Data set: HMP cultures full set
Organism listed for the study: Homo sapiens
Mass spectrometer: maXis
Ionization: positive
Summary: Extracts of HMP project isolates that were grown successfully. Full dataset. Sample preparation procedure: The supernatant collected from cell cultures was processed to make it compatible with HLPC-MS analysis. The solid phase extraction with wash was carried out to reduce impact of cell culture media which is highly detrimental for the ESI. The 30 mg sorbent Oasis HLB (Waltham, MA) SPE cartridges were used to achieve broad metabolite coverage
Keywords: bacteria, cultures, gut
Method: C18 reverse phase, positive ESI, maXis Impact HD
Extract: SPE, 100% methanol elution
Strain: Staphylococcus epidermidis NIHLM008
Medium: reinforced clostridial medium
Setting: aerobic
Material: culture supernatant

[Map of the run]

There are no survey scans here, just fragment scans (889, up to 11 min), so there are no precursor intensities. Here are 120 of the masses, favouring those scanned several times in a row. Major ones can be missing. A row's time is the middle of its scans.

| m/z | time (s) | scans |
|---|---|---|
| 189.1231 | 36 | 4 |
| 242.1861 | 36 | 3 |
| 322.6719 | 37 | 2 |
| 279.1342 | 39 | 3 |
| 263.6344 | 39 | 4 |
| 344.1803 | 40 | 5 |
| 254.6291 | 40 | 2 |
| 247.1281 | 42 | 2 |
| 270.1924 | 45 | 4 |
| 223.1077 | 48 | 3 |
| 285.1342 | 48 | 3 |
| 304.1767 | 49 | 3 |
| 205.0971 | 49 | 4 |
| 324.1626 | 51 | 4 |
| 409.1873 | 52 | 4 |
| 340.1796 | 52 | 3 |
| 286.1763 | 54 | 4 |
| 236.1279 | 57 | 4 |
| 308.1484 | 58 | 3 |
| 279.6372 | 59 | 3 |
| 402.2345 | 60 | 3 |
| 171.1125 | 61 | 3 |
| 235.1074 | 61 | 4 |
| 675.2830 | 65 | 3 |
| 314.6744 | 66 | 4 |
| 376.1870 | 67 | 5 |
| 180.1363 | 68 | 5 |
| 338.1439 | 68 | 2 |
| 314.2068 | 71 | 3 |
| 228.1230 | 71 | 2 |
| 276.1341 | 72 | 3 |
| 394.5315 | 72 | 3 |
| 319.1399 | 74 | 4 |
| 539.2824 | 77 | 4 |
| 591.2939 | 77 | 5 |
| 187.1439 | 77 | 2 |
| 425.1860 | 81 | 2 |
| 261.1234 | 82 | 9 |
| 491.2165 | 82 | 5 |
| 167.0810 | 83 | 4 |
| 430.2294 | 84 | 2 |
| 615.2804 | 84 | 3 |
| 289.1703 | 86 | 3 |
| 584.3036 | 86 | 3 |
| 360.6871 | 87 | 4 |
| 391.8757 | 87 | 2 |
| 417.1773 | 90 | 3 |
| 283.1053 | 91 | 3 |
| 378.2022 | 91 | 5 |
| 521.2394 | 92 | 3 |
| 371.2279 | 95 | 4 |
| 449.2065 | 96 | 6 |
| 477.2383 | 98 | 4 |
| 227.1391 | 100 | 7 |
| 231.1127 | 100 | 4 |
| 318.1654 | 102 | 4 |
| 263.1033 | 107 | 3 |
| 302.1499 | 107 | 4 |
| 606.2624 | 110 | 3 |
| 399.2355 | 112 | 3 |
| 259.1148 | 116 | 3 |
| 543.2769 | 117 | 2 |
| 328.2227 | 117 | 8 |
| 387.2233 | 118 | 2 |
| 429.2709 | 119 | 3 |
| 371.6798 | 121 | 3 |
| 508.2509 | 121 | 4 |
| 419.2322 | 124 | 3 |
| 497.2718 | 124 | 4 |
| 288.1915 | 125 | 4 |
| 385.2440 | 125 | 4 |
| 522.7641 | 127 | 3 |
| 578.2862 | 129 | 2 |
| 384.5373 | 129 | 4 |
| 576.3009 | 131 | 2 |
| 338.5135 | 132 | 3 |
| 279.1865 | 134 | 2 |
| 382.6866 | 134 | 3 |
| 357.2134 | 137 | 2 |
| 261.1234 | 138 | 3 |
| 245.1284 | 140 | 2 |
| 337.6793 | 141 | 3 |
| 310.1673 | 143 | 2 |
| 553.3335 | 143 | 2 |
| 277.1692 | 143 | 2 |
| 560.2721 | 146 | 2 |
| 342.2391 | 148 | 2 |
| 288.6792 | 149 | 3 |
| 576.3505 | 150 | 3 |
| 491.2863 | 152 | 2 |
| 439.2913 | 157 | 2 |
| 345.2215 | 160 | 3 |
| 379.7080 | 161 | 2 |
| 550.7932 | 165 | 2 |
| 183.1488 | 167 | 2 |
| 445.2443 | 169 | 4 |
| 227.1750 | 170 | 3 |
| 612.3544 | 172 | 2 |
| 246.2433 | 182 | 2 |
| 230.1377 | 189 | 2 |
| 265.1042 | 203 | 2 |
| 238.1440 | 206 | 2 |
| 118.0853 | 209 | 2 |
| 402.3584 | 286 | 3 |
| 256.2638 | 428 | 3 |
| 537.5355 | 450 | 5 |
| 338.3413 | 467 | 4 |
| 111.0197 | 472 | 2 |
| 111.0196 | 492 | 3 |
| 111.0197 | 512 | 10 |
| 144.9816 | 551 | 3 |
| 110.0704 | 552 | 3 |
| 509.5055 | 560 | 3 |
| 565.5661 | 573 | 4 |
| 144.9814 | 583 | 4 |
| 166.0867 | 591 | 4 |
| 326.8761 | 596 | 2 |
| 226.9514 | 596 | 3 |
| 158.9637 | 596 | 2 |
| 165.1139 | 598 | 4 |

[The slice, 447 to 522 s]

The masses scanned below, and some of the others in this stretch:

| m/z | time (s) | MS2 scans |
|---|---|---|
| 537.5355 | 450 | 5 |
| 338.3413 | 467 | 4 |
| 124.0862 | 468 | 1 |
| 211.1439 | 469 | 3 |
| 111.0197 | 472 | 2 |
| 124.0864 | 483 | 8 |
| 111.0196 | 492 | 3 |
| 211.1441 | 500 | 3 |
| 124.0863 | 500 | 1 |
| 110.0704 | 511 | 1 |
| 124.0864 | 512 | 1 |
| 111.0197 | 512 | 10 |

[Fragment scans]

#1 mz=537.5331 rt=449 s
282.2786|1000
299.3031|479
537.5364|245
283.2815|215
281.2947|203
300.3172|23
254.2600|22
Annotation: Tentatively N-[2-(hexadecanoylamino)ethyl]hexadecanamide, CCCCCCCCCCCCCCCC(=O)NCCNC(=O)CCCCCCCCCCCCCCC or a related isomer (C34H68N2O2, [M+H]+). (p = 0.67). Likely class: Fatty Acyls.
Annotated peaks:
- 537.5364 = precursor
- 299.3031 = C18H39N2O+
- 282.2786 = C18H36NO+
- 281.2947 = C18H37N2+

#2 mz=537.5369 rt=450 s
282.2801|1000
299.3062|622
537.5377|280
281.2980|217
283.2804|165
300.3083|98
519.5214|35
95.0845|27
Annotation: Tentatively N-[2-(hexadecanoylamino)ethyl]hexadecanamide, CCCCCCCCCCCCCCCC(=O)NCCNC(=O)CCCCCCCCCCCCCCC or a related isomer (C34H68N2O2, [M+H]+). (p = 0.63). Likely class: Fatty Acyls. A better scan would help confirm this.
Annotated peaks:
- 537.5377 = precursor
- 299.3062 = C18H39N2O+
- 282.2801 = C18H36NO+

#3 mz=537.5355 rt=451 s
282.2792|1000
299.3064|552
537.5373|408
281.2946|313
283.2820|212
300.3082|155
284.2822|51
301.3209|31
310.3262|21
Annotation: Tentatively N-[2-(hexadecanoylamino)ethyl]hexadecanamide, CCCCCCCCCCCCCCCC(=O)NCCNC(=O)CCCCCCCCCCCCCCC or a related isomer (C34H68N2O2, [M+H]+). (p = 0.68). Likely class: Fatty Acyls.
Annotated peaks:
- 537.5373 = precursor
- 299.3064 = C18H39N2O+
- 282.2792 = C18H36NO+
- 281.2946 = C18H37N2+

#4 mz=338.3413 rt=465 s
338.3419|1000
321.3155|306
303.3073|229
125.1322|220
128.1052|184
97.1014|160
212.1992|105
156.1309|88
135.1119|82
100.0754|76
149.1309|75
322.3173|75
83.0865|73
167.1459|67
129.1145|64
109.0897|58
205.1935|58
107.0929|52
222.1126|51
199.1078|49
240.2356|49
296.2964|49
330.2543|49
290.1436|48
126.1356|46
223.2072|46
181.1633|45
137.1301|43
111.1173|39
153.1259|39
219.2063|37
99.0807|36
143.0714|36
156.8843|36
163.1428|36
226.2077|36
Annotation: Likely the lipid FA 22:1 amide (C22H43NO, [M+H]+).

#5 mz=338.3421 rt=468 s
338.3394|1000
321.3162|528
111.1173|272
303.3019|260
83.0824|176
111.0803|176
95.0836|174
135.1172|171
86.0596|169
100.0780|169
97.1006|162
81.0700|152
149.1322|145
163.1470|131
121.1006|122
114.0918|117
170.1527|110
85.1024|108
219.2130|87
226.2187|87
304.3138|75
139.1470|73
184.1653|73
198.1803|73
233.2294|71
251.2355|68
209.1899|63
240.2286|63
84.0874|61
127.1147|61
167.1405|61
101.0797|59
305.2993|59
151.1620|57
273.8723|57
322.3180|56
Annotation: A weak lead: FA 22:1 amide, C22H43NO, [M+H]+. (p = 0.63).
Annotated peaks:
- 338.3394 = precursor
- 321.3162 = C22H41O+ (loss of NH3)
- 303.3019 = C22H39+ (loss of H2O + NH3)
- 251.2355 = C17H31O+ (loss of C5H13N)
- 209.1899 = C14H25O+
- 170.1527 = C10H20NO+
- 163.1470 = C12H19+
- 149.1322 = C11H17+
- 139.1470 = C10H19+
- 135.1172 = C10H15+
- 121.1006 = C9H13+
- 114.0918 = C6H12NO+
- 111.1173 = C8H15+
- 111.0803 = C7H11O+
- 97.1006 = C7H13+
- 86.0596 = C4H8NO+
- 81.0700 = C6H9+

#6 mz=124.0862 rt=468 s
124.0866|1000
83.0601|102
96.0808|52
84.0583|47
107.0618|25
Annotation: Ion formula C6H10N3+; adduct and structure open.

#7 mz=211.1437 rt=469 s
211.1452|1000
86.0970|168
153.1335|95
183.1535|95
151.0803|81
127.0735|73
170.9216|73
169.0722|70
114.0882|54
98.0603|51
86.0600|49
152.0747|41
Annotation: By mass alone: 98.0603 C5H8NO+, 86.0970 C5H12N+, 86.0600 C4H8NO+.

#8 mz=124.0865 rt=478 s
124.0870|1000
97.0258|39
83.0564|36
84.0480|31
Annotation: Ion formula probably C6H10N3+.

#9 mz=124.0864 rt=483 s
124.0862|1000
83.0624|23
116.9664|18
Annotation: Ion formula C6H10N3+; adduct and structure open. A better scan would help confirm this.

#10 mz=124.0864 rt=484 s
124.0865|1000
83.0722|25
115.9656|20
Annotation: C6H10N3+; most likely C6H9N3 as [M+H]+. No structure assigned. A better scan would help confirm this. (p = 0.86).
Candidates for C6H9N3 [M+H]+, with the chance of each:
- 3,3'-Iminobispropanenitrile, N#CCCNCCC#N 39%
- 2,5-dimethylpyrimidin-4-amine, Cc1ncc(C)c(N)n1 13%
- 2-(1-methyl-4,5-dihydroimidazol-4-yl)acetonitrile, CN1C=NC(CC#N)C1 3%
- none of these 45%

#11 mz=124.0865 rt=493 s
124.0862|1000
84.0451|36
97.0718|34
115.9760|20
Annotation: Ion formula probably C6H10N3+.

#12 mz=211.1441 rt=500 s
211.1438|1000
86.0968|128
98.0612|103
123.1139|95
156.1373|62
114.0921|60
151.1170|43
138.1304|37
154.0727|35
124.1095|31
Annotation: Tentatively Cyclo(proline-leucine), CC(C)CC1NC(=O)C2CCCN2C1=O or a related isomer (C11H18N2O2, [M+H]+).

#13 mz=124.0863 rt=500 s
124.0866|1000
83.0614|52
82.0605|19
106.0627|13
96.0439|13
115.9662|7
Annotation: Ion formula C6H10N3+; adduct and structure open. A better scan would help confirm this.

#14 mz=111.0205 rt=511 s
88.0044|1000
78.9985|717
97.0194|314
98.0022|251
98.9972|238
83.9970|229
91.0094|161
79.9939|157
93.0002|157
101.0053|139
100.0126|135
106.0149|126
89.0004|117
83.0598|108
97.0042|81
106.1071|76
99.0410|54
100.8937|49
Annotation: Ion formula probably C2H8O3P+. A better scan would help confirm this. Much of the strong signal is not assigned to this ion.

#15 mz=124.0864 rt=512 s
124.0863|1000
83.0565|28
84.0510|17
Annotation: Ion formula C6H10N3+; adduct and structure open. A better scan would help confirm this.

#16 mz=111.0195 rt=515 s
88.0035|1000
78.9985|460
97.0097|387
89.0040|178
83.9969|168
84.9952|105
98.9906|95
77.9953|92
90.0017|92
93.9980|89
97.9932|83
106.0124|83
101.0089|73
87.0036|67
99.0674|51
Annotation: Ion formula probably C2H8O3P+. A better scan would help confirm this. Much of the strong signal is not assigned to this ion.

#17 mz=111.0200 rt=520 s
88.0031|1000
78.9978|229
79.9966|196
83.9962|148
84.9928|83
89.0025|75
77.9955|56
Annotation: Ion formula probably C2H8O3P+. A better scan would help confirm this. Much of the strong signal is not assigned to this ion.

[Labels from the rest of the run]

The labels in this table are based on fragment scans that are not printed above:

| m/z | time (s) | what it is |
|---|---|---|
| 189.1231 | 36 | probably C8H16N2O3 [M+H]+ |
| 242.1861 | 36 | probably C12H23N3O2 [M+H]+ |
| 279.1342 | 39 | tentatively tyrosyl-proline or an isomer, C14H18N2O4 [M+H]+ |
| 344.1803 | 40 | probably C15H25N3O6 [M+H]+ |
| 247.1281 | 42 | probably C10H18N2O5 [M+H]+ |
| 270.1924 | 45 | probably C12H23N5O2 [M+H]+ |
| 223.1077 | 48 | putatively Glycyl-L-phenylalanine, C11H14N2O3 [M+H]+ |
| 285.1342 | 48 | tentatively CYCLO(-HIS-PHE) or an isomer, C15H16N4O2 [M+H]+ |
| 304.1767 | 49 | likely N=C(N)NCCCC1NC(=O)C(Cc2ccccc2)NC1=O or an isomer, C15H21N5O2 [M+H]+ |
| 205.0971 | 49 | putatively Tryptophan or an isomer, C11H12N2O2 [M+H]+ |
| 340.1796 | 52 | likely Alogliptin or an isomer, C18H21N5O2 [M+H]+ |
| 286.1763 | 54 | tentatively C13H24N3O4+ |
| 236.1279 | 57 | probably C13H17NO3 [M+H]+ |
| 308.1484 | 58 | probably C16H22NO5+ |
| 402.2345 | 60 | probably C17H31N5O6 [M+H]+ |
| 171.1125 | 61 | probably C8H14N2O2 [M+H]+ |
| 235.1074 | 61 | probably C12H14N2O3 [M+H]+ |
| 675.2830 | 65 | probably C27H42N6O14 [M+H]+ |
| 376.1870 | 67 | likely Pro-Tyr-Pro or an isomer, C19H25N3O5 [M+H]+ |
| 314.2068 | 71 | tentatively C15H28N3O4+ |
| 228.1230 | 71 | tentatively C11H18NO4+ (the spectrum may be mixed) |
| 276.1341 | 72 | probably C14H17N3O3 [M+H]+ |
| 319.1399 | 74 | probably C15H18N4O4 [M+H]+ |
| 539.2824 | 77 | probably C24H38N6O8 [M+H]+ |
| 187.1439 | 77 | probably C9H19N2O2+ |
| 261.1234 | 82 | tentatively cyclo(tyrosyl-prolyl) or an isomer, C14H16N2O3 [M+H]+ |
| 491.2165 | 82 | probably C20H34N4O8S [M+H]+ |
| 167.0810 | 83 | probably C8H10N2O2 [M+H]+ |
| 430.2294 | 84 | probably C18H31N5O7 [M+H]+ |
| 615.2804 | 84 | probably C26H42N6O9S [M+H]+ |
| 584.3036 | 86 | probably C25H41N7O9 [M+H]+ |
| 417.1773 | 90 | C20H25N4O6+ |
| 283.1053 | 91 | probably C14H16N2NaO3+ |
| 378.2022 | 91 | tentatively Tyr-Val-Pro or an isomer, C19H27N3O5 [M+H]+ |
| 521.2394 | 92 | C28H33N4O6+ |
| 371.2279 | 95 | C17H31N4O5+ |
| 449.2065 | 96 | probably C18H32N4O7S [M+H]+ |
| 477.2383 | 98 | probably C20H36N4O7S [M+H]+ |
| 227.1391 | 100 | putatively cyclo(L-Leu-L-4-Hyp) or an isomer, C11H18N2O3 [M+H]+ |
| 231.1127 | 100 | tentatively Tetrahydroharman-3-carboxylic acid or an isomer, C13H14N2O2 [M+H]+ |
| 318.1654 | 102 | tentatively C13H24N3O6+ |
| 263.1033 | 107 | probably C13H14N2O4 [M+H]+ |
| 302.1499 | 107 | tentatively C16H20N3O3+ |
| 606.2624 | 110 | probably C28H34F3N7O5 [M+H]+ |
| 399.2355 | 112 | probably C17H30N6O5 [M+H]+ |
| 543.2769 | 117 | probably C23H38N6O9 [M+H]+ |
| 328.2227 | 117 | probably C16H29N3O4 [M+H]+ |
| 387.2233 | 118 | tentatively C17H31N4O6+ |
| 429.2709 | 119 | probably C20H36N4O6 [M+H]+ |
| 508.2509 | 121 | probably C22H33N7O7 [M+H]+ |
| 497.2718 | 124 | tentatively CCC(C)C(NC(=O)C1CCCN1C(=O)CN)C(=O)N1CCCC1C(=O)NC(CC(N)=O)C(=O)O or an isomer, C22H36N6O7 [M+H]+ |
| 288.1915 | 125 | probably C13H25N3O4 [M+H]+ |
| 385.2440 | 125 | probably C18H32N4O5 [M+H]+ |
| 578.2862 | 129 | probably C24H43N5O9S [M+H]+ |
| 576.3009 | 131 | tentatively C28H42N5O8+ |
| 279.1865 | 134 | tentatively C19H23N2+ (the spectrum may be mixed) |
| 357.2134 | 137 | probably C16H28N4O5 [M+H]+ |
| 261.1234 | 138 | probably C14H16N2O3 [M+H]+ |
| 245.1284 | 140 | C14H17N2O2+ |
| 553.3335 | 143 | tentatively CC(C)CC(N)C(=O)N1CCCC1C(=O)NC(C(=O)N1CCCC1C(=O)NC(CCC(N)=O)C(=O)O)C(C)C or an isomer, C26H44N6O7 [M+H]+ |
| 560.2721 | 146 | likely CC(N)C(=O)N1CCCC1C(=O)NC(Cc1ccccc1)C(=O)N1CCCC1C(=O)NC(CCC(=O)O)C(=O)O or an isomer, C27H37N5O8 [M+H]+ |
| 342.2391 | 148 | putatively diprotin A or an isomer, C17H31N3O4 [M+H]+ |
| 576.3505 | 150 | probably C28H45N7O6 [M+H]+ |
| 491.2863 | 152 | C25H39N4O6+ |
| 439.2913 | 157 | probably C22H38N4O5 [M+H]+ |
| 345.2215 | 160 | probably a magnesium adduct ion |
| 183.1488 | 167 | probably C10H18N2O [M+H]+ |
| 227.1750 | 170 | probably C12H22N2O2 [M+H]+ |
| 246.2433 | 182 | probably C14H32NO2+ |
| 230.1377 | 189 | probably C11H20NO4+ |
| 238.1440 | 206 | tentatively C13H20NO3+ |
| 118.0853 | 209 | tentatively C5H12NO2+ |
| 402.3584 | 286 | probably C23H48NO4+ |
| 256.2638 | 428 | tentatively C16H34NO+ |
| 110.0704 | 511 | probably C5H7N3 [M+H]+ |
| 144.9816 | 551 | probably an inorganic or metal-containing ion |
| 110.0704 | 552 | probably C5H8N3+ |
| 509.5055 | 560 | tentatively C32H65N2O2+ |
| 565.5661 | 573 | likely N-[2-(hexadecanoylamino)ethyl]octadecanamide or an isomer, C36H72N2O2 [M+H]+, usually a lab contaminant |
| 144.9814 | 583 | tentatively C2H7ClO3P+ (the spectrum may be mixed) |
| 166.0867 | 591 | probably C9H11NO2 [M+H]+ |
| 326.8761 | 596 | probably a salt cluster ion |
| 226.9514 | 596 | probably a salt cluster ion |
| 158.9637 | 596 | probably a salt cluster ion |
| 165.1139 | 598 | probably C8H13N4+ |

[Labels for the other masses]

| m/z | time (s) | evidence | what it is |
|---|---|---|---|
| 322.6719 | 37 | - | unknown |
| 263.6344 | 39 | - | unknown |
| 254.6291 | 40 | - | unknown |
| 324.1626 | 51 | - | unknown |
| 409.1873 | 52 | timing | probably [2M+H]+ of the molecule that gives 205.0971 (putatively Tryptophan or an isomer) |
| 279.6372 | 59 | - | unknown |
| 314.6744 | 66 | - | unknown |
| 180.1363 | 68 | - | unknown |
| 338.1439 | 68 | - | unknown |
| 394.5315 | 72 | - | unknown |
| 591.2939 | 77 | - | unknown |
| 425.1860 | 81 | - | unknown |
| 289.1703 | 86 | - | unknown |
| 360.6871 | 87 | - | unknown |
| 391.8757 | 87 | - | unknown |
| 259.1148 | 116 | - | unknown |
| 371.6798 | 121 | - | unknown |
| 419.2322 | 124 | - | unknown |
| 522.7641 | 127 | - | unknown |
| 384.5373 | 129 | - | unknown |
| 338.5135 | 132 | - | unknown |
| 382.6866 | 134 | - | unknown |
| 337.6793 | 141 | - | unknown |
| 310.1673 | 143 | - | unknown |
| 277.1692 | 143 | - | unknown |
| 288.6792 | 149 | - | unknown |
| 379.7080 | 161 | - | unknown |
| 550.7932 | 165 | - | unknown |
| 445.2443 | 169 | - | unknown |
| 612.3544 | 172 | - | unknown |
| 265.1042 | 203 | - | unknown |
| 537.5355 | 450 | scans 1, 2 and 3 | tentatively N-[2-(hexadecanoylamino)ethyl]hexadecanamide or an isomer, C34H68N2O2 [M+H]+, usually a lab contaminant |
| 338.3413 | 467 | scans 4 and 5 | likely FA 22:1 amide, C22H43NO [M+H]+, usually a lab contaminant |
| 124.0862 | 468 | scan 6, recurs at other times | probably C6H10N3+ (perhaps background, or a peak's tail) |
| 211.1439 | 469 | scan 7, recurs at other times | unknown (perhaps background, or a peak's tail) |
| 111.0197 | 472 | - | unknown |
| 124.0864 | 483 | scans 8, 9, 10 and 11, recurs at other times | probably C6H9N3 [M+H]+ (perhaps background, or a peak's tail) |
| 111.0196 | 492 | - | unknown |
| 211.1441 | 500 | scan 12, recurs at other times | tentatively Cyclo(proline-leucine) or an isomer, C11H18N2O2 [M+H]+ (perhaps background, or a peak's tail) |
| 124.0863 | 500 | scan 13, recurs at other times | probably C6H10N3+ (perhaps background, or a peak's tail) |
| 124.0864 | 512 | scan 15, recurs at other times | probably C6H10N3+ (perhaps background, or a peak's tail) |
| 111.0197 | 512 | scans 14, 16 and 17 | tentatively C2H8O3P+ (the spectrum may be mixed) |

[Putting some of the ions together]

- At 49 s, 2 masses probably come from one molecule, putatively Tryptophan or an isomer (C11H12N2O2): 205.0971 [M+H]+ and 409.1873 [2M+H]+.